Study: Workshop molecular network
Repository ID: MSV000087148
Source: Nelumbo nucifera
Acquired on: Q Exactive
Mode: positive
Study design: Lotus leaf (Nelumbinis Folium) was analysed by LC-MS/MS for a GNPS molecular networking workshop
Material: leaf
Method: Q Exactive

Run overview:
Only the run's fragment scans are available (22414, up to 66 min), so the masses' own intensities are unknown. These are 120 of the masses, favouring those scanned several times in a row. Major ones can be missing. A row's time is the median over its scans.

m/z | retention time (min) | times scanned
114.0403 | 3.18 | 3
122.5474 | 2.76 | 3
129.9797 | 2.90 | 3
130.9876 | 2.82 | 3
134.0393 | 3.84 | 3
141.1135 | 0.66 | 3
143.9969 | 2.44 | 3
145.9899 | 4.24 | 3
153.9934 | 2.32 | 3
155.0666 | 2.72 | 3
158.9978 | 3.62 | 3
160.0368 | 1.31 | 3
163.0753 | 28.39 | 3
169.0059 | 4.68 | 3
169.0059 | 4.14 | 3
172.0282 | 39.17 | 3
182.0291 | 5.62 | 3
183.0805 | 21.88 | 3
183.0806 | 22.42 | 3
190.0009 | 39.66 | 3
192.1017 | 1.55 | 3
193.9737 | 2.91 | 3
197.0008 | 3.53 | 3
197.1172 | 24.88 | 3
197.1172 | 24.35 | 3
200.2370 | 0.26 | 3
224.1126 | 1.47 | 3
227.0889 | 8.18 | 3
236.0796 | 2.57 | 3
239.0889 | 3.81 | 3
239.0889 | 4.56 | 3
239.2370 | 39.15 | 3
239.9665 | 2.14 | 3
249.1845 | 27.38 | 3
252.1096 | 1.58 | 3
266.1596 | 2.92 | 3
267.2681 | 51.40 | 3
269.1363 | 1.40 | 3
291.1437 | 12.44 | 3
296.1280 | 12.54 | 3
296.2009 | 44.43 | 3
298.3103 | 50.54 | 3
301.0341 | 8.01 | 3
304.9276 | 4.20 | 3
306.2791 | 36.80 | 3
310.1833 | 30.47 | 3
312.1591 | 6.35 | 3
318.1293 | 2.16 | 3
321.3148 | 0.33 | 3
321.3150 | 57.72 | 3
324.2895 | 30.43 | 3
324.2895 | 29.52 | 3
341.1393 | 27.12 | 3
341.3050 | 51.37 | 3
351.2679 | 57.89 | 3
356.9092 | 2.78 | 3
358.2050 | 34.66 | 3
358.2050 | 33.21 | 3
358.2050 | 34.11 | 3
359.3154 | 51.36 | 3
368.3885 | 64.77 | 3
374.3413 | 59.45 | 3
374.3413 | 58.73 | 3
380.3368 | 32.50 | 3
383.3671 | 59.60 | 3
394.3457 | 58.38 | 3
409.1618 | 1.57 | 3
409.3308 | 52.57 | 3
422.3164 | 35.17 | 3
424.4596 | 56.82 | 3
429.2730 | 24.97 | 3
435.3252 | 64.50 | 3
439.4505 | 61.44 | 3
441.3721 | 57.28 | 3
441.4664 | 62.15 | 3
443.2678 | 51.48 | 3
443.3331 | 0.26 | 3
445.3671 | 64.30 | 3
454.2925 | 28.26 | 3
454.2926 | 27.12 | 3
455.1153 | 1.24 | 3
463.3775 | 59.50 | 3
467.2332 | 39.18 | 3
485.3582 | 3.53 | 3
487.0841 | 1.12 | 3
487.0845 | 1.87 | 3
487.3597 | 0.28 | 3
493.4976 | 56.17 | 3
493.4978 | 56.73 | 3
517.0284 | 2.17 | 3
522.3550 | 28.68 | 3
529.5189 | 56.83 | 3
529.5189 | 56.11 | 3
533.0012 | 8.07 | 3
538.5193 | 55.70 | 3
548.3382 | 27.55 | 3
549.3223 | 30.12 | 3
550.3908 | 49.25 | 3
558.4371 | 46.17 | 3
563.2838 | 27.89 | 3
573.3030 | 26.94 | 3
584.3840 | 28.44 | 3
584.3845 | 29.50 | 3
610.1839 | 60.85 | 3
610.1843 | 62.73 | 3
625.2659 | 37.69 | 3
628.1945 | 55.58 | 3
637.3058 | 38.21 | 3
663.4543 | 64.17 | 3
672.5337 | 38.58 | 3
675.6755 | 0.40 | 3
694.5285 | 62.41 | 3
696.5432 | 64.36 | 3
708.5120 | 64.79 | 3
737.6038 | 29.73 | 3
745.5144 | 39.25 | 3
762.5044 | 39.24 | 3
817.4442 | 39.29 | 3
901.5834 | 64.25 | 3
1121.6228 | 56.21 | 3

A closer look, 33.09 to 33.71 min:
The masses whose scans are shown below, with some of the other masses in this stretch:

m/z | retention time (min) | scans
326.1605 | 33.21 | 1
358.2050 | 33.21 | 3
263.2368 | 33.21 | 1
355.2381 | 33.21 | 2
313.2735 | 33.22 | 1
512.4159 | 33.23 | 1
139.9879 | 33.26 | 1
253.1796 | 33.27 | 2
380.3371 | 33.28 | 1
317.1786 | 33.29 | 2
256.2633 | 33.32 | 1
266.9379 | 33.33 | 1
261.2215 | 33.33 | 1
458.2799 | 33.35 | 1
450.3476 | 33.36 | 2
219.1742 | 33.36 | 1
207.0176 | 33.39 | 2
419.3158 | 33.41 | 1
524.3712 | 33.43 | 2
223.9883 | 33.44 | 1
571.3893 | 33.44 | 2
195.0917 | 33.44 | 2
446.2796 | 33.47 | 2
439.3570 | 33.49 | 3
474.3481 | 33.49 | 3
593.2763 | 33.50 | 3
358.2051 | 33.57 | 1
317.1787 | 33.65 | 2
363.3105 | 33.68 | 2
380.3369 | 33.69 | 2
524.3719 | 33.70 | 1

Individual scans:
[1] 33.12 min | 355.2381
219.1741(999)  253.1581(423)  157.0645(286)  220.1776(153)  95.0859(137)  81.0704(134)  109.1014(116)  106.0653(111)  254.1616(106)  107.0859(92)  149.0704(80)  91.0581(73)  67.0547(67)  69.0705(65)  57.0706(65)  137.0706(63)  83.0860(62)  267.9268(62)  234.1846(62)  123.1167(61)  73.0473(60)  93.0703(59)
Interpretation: Small ions: 157.0645 C11H9O+, 137.0706 C7H9N2O+, 123.1167 C9H15+, 109.1014 C8H13+, 107.0859 C8H11+, 106.0653 C7H8N+, 95.0859 C7H11+, 93.0703 C7H9+, 83.0860 C6H11+, 81.0704 C6H9+, 67.0547 C5H7+. No confident formula. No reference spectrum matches.

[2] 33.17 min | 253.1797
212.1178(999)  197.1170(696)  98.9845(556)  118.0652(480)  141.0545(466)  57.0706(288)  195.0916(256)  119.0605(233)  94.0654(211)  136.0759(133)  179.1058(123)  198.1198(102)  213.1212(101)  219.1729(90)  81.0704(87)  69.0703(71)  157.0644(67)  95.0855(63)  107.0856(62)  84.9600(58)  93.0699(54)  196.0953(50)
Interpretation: C15H25O3+; most likely C15H24O3 as [M+H]+. No structure assigned. Some main peaks are unassigned, so the spectrum may be mixed.

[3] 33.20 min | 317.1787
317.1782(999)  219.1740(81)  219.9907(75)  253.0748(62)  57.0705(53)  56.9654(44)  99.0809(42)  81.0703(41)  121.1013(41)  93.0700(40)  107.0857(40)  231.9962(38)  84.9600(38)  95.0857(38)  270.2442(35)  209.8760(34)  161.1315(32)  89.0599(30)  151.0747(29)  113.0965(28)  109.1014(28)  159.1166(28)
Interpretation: Small ions: 159.1166 C12H15+, 121.1013 C9H13+, 113.0965 C7H13O+, 109.1014 C8H13+, 107.0857 C8H11+, 99.0809 C6H11O+, 95.0857 C7H11+, 93.0700 C7H9+, 89.0599 C4H9O2+, 81.0703 C6H9+. Often a marker: 89.0599 (polyethylene glycol unit); isomers are possible. No confident formula. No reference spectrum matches.

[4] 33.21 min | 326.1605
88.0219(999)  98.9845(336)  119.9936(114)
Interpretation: Tentatively CN(C)C(=S)Sc1cc(C(C)(C)C)c(O)c(C(C)(C)C)c1 or a related isomer (C17H27NOS2, [M+H]+).
Peaks: 119.9936 C3H6NS2+ | 88.0219 C3H6NS+
Chance of each structure for C17H27NOS2 [M+H]+: CN(C)C(=S)Sc1cc(C(C)(C)C)c(O)c(C(C)(C)C)c1, p=28% | none of these, p=72%

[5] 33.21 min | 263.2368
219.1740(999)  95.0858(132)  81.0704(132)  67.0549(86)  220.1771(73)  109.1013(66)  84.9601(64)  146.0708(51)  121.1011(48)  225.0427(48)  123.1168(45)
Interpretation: Ion formula C18H31O+; adduct and structure open.
Peaks: 219.1740 C15H23O+ (C3H8 lost) | 123.1168 C9H15+ (C9H16O lost) | 121.1011 C9H13+ (C9H18O lost) | 109.1013 C8H13+ (C10H18O lost) | 95.0858 C7H11+ (C11H20O lost) | 81.0704 C6H9+ (C12H22O lost) | 67.0549 C5H7+ (C13H24O lost)

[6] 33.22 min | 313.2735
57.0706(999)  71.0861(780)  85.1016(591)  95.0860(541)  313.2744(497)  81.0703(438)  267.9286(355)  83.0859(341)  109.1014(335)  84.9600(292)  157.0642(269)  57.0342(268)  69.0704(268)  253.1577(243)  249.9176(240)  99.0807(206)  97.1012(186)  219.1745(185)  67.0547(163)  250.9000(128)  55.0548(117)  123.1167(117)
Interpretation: Probably MG 16:0, C19H38O4, as [M+H-H2O]+.
Peaks: 313.2744 C19H37O3+ (precursor) | 123.1167 C9H15+ (C10H22O3 lost) | 109.1014 C8H13+ | 99.0807 C6H11O+ | 97.1012 C7H13+ | 95.0860 C7H11+ | 85.1016 C6H13+ | 83.0859 C6H11+ | 81.0703 C6H9+ | 71.0861 C5H11+ | 69.0704 C5H9+ | 67.0547 C5H7+ | 57.0706 C4H9+ | 57.0342 C3H5O+ | 55.0548 C4H7+

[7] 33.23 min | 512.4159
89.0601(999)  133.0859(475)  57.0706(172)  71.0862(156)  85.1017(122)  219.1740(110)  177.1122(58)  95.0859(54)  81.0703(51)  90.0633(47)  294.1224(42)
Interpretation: Tentatively Dodecylheptaglycol, CCCCCCCCCCCCOCCOCCOCCOCCOCCOCCOCCO or a related isomer (C26H54O8, [M+NH4]+). Class: Organooxygen compounds.
Peaks: 219.1740 C15H23O+ | 177.1122 C8H17O4+ | 133.0859 C6H13O3+ | 95.0859 C7H11+ | 89.0601 C4H9O2+ | 85.1017 C6H13+ | 81.0703 C6H9+ | 71.0862 C5H11+ | 57.0706 C4H9+
Chance of each structure for C26H54O8 [M+NH4]+: Dodecylheptaglycol, CCCCCCCCCCCCOCCOCCOCCOCCOCCOCCOCCO, p=32% | none of these, p=68%

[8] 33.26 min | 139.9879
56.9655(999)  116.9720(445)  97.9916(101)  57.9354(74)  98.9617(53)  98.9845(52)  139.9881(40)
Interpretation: Likely inorganic or metal-containing ion.

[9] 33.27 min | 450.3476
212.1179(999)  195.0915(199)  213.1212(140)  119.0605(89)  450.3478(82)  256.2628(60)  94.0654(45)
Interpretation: C29H44N3O+; most likely C29H43N3O as [M+H]+. No structure assigned.
Peaks: 450.3478 C29H44N3O+ (precursor) | 256.2628 C16H34NO+ (C13H10N2 lost) | 212.1179 C13H14N3+ | 195.0915 C13H11N2+ | 119.0605 C7H7N2+ | 94.0654 C6H8N+
Chance of each structure for C29H43N3O [M+H]+: CCCCCCCCCCCCCCCC(=O)NC(=Nc1ccccc1)Nc1ccccc1 (in silico), p=22% | none of these, p=78%

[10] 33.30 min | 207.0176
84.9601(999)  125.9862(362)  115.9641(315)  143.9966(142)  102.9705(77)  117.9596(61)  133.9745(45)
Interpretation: Likely inorganic or metal-containing ion.

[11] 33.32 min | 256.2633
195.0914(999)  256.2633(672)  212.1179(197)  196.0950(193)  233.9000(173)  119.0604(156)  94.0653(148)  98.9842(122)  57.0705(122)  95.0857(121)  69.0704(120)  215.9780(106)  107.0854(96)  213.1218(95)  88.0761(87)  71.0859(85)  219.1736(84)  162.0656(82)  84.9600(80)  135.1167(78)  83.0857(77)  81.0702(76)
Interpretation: Tentative composition C16H34NO+. Some main peaks are unassigned, so the spectrum may be mixed.

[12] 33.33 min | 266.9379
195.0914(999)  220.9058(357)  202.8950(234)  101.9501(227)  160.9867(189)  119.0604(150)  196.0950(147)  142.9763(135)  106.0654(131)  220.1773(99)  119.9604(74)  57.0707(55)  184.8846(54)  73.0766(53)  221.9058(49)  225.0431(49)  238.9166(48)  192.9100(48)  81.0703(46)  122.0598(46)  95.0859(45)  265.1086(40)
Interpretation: No confident formula. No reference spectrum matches.

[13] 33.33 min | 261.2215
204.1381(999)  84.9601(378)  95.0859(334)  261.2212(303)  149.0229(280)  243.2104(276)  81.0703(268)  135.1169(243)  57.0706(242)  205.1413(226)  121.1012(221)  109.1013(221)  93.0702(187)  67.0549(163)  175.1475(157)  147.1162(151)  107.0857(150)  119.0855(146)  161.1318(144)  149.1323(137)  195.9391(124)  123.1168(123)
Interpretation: Ion formula C18H29O+; adduct and structure open.
Peaks: 261.2212 C18H29O+ (precursor) | 243.2104 C18H27+ (H2O lost) | 175.1475 C13H19+ (C5H10O lost) | 161.1318 C12H17+ (C6H12O lost) | 149.1323 C11H17+ (C7H12O lost) | 147.1162 C11H15+ (C7H14O lost) | 135.1169 C10H15+ (C8H14O lost) | 123.1168 C9H15+ (C9H14O lost) | 121.1012 C9H13+ (C9H16O lost) | 119.0855 C9H11+ (C9H18O lost) | 109.1013 C8H13+ (C10H16O lost) | 107.0857 C8H11+ (C10H18O lost) | 95.0859 C7H11+ (C11H18O lost) | 93.0702 C7H9+ (C11H20O lost) | 81.0703 C6H9+ (C12H20O lost) | 67.0549 C5H7+ (C13H22O lost) | 57.0706 C4H9+

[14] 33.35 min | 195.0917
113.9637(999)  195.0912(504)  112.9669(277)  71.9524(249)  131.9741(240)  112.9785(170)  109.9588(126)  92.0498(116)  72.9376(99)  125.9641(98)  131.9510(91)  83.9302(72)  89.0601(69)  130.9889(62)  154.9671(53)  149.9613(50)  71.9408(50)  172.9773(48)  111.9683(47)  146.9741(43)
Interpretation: Ion formula C13H11N2+; adduct and structure open. May be an in-source fragment. Some main peaks are unassigned, so the spectrum may be mixed.

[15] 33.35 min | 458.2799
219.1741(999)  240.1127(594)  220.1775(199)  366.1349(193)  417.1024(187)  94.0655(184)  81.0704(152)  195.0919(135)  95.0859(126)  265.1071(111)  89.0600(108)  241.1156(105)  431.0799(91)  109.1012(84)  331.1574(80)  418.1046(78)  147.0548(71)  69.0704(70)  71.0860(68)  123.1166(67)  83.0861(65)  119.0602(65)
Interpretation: Formula candidates: C29H36N3O2+ 0.58. Top candidate: [M+H]+ of C29H35N3O2. If C29H36N3O2+: assigned ions: 240.1127 C14H14N3O+, 219.1741 C15H23O+, 195.0919 C13H11N2+, 147.0548 C8H7N2O+, 123.1166 C9H15+, 119.0602 C7H7N2+, 109.1012 C8H13+, 95.0859 C7H11+, 94.0655 C6H8N+, 83.0861 C6H11+, 81.0704 C6H9+, 71.0860 C5H11+, 69.0704 C5H9+. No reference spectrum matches.

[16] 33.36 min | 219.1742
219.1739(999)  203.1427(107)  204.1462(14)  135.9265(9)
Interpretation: C15H23O+; most likely C15H22O as [M+H]+. No structure assigned.
Peaks: 219.1739 C15H23O+ (precursor) | 203.1427 C14H19O+ (CH4 lost)
Chance of each structure for C15H22O [M+H]+: 2,2,3,4,5,6,7-heptamethyl-4H-1-benzofuran, CC1=C2OC(C)(C)C(C)=C2C(C)C(C)=C1C, p=7% | 3,4,4a,8,8-pentamethyl-6,7-dihydro-5H-naphthalen-2-one, CC1=C(C)C2(C)CCCC(C)(C)C2=CC1=O, p=4% | none of these, p=89%

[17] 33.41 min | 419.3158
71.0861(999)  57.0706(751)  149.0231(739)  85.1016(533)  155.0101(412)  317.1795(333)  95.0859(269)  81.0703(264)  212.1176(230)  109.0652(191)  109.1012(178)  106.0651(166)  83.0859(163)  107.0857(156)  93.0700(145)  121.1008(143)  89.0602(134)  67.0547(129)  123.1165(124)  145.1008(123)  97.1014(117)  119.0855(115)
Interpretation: C26H43O4+; most likely C26H42O4 as [M+H]+. No structure assigned.
Peaks: 149.0231 C8H5O3+ | 145.1008 C11H13+ | 123.1165 C9H15+ | 121.1008 C9H13+ | 119.0855 C9H11+ | 109.1012 C8H13+ | 109.0652 C7H9O+ | 107.0857 C8H11+ | 97.1014 C7H13+ | 95.0859 C7H11+ | 93.0700 C7H9+ | 85.1016 C6H13+ | 83.0859 C6H11+ | 81.0703 C6H9+ | 71.0861 C5H11+ | 67.0547 C5H7+ | 57.0706 C4H9+

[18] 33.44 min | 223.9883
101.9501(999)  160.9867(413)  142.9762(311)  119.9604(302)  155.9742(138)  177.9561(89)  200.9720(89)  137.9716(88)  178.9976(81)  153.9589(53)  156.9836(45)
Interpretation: Likely inorganic or metal-containing ion.

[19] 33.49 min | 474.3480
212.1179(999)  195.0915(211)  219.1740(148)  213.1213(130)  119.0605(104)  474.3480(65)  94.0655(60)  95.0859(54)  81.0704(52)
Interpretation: Small ions: 119.0605 C7H7N2+, 95.0859 C7H11+, 94.0655 C6H8N+, 81.0704 C6H9+. Formula candidates: C31H44N3O+ 0.15. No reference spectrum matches.

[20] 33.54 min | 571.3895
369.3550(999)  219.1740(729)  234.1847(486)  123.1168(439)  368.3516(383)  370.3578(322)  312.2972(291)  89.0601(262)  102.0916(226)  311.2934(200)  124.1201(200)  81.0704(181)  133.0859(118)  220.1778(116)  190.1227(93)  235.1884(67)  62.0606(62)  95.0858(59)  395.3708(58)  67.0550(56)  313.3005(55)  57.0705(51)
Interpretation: Small ions: 133.0859 C6H13O3+, 123.1168 C9H15+, 102.0916 C5H12NO+, 95.0858 C7H11+, 89.0601 C4H9O2+, 81.0704 C6H9+. Often a marker: 89.0601 (polyethylene glycol unit); isomers are possible. No confident formula. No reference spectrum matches.

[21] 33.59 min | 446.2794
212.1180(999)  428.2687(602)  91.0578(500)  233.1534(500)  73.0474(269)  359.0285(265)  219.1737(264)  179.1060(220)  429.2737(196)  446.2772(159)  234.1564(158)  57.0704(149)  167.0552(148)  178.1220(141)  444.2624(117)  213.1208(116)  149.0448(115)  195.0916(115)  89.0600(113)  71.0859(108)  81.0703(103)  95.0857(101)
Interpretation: Losses from the precursor: H2O to 428.2687. Small ions: 149.0448 C5H9O5+, 95.0857 C7H11+, 89.0600 C4H9O2+, 81.0703 C6H9+, 71.0859 C5H11+. No confident formula. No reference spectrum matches.

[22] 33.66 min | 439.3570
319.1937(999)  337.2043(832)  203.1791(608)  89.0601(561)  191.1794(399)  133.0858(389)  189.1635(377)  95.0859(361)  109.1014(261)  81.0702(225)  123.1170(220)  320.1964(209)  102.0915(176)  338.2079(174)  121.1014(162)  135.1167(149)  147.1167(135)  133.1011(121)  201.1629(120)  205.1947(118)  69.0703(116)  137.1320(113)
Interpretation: Ion formula C30H47O2+; adduct and structure open. Class: Prenol lipids.
Peaks: 205.1947 C15H25+ | 203.1791 C15H23+ | 191.1794 C14H23+ | 189.1635 C14H21+ | 147.1167 C11H15+ | 137.1320 C10H17+ | 135.1167 C10H15+ | 133.1011 C10H13+ | 123.1170 C9H15+ | 121.1014 C9H13+ | 109.1014 C8H13+ | 95.0859 C7H11+ | 81.0702 C6H9+ | 69.0703 C5H9+

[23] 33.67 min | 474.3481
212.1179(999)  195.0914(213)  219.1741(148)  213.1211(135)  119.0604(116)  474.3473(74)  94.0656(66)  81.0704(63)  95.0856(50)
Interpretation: Small ions: 119.0604 C7H7N2+, 95.0856 C7H11+, 94.0656 C6H8N+, 81.0704 C6H9+. No confident formula. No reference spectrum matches.

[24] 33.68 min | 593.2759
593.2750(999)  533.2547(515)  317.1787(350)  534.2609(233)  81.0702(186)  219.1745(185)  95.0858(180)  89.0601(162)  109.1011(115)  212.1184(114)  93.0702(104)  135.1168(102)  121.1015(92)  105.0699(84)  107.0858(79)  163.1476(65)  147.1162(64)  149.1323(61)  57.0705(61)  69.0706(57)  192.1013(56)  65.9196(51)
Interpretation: Tentative composition C35H37N4O5+.
Peaks: 593.2750 C35H37N4O5+ (precursor) | 533.2547 C33H33N4O3+ (C2H4O2 lost) | 317.1787 C22H23NO+• | 219.1745 C15H23O+ | 212.1184 C13H14N3+ | 192.1013 C11H14NO2+ | 163.1476 C12H19+ | 149.1323 C11H17+ | 147.1162 C11H15+ | 135.1168 C10H15+ | 121.1015 C9H13+ | 109.1011 C8H13+ | 107.0858 C8H11+ | 105.0699 C8H9+ | 95.0858 C7H11+ | 93.0702 C7H9+ | 81.0702 C6H9+ | 69.0706 C5H9+ | 57.0705 C4H9+

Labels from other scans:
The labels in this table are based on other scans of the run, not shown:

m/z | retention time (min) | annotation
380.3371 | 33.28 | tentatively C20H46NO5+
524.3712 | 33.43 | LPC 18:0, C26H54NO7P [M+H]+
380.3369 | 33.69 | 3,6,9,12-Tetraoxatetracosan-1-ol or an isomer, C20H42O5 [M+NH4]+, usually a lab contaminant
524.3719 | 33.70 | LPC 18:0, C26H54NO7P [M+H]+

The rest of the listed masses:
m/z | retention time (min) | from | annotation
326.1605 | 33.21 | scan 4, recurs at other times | tentatively CN(C)C(=S)Sc1cc(C(C)(C)C)c(O)c(C(C)(C)C)c1 or an isomer, C17H27NOS2 [M+H]+ (perhaps background, or a peak's tail)
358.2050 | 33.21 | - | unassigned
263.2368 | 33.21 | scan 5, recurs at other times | C18H31O+ (perhaps background, or a peak's tail)
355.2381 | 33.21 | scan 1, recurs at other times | unassigned (perhaps background, or a peak's tail)
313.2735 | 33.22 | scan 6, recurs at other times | likely MG 16:0, C19H38O4 [M+H-H2O]+ (perhaps background, or a peak's tail)
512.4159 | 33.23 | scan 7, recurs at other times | tentatively Dodecylheptaglycol or an isomer, C26H54O8 [M+NH4]+, usually a lab contaminant (perhaps background, or a peak's tail)
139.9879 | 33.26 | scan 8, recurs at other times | probably an inorganic or metal-containing ion (perhaps background, or a peak's tail)
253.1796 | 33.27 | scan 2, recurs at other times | probably C15H24O3 [M+H]+ (the spectrum may be mixed) (perhaps background, or a peak's tail)
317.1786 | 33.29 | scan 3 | unassigned
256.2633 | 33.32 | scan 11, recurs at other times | tentatively C16H34NO+ (the spectrum may be mixed) (perhaps background, or a peak's tail)
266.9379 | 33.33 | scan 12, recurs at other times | unassigned (perhaps background, or a peak's tail)
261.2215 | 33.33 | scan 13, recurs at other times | C18H29O+ (perhaps background, or a peak's tail)
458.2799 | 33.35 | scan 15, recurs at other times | unassigned (perhaps background, or a peak's tail)
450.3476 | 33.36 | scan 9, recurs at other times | probably C29H43N3O [M+H]+ (perhaps background, or a peak's tail)
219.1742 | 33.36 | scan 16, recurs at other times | probably C15H22O [M+H]+ (perhaps background, or a peak's tail)
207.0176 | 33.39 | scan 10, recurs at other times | probably an inorganic or metal-containing ion (perhaps background, or a peak's tail)
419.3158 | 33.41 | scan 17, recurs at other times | probably C26H42O4 [M+H]+ (perhaps background, or a peak's tail)
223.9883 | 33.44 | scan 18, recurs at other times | probably an inorganic or metal-containing ion (perhaps background, or a peak's tail)
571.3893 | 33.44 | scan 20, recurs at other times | unassigned (perhaps background, or a peak's tail)
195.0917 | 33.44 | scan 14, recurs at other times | probably C13H11N2+ (the spectrum may be mixed) (perhaps background, or a peak's tail)
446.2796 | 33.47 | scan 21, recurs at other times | unassigned (perhaps background, or a peak's tail)
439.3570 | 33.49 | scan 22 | C30H47O2+
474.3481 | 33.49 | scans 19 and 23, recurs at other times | unassigned (perhaps background, or a peak's tail)
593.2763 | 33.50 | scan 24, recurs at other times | tentatively C35H37N4O5+ (perhaps background, or a peak's tail)
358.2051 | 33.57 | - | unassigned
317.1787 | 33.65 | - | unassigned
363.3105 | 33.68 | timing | probably [M+H]+ of the molecule that gives 380.3369 (3,6,9,12-Tetraoxatetracosan-1-ol or an isomer), usually a lab contaminant

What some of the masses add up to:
- At 33.69 min, 2 masses probably come from one molecule, 3,6,9,12-Tetraoxatetracosan-1-ol or an isomer (C20H42O5), usually a lab contaminant: 380.3369 [M+NH4]+ and 363.3105 [M+H]+.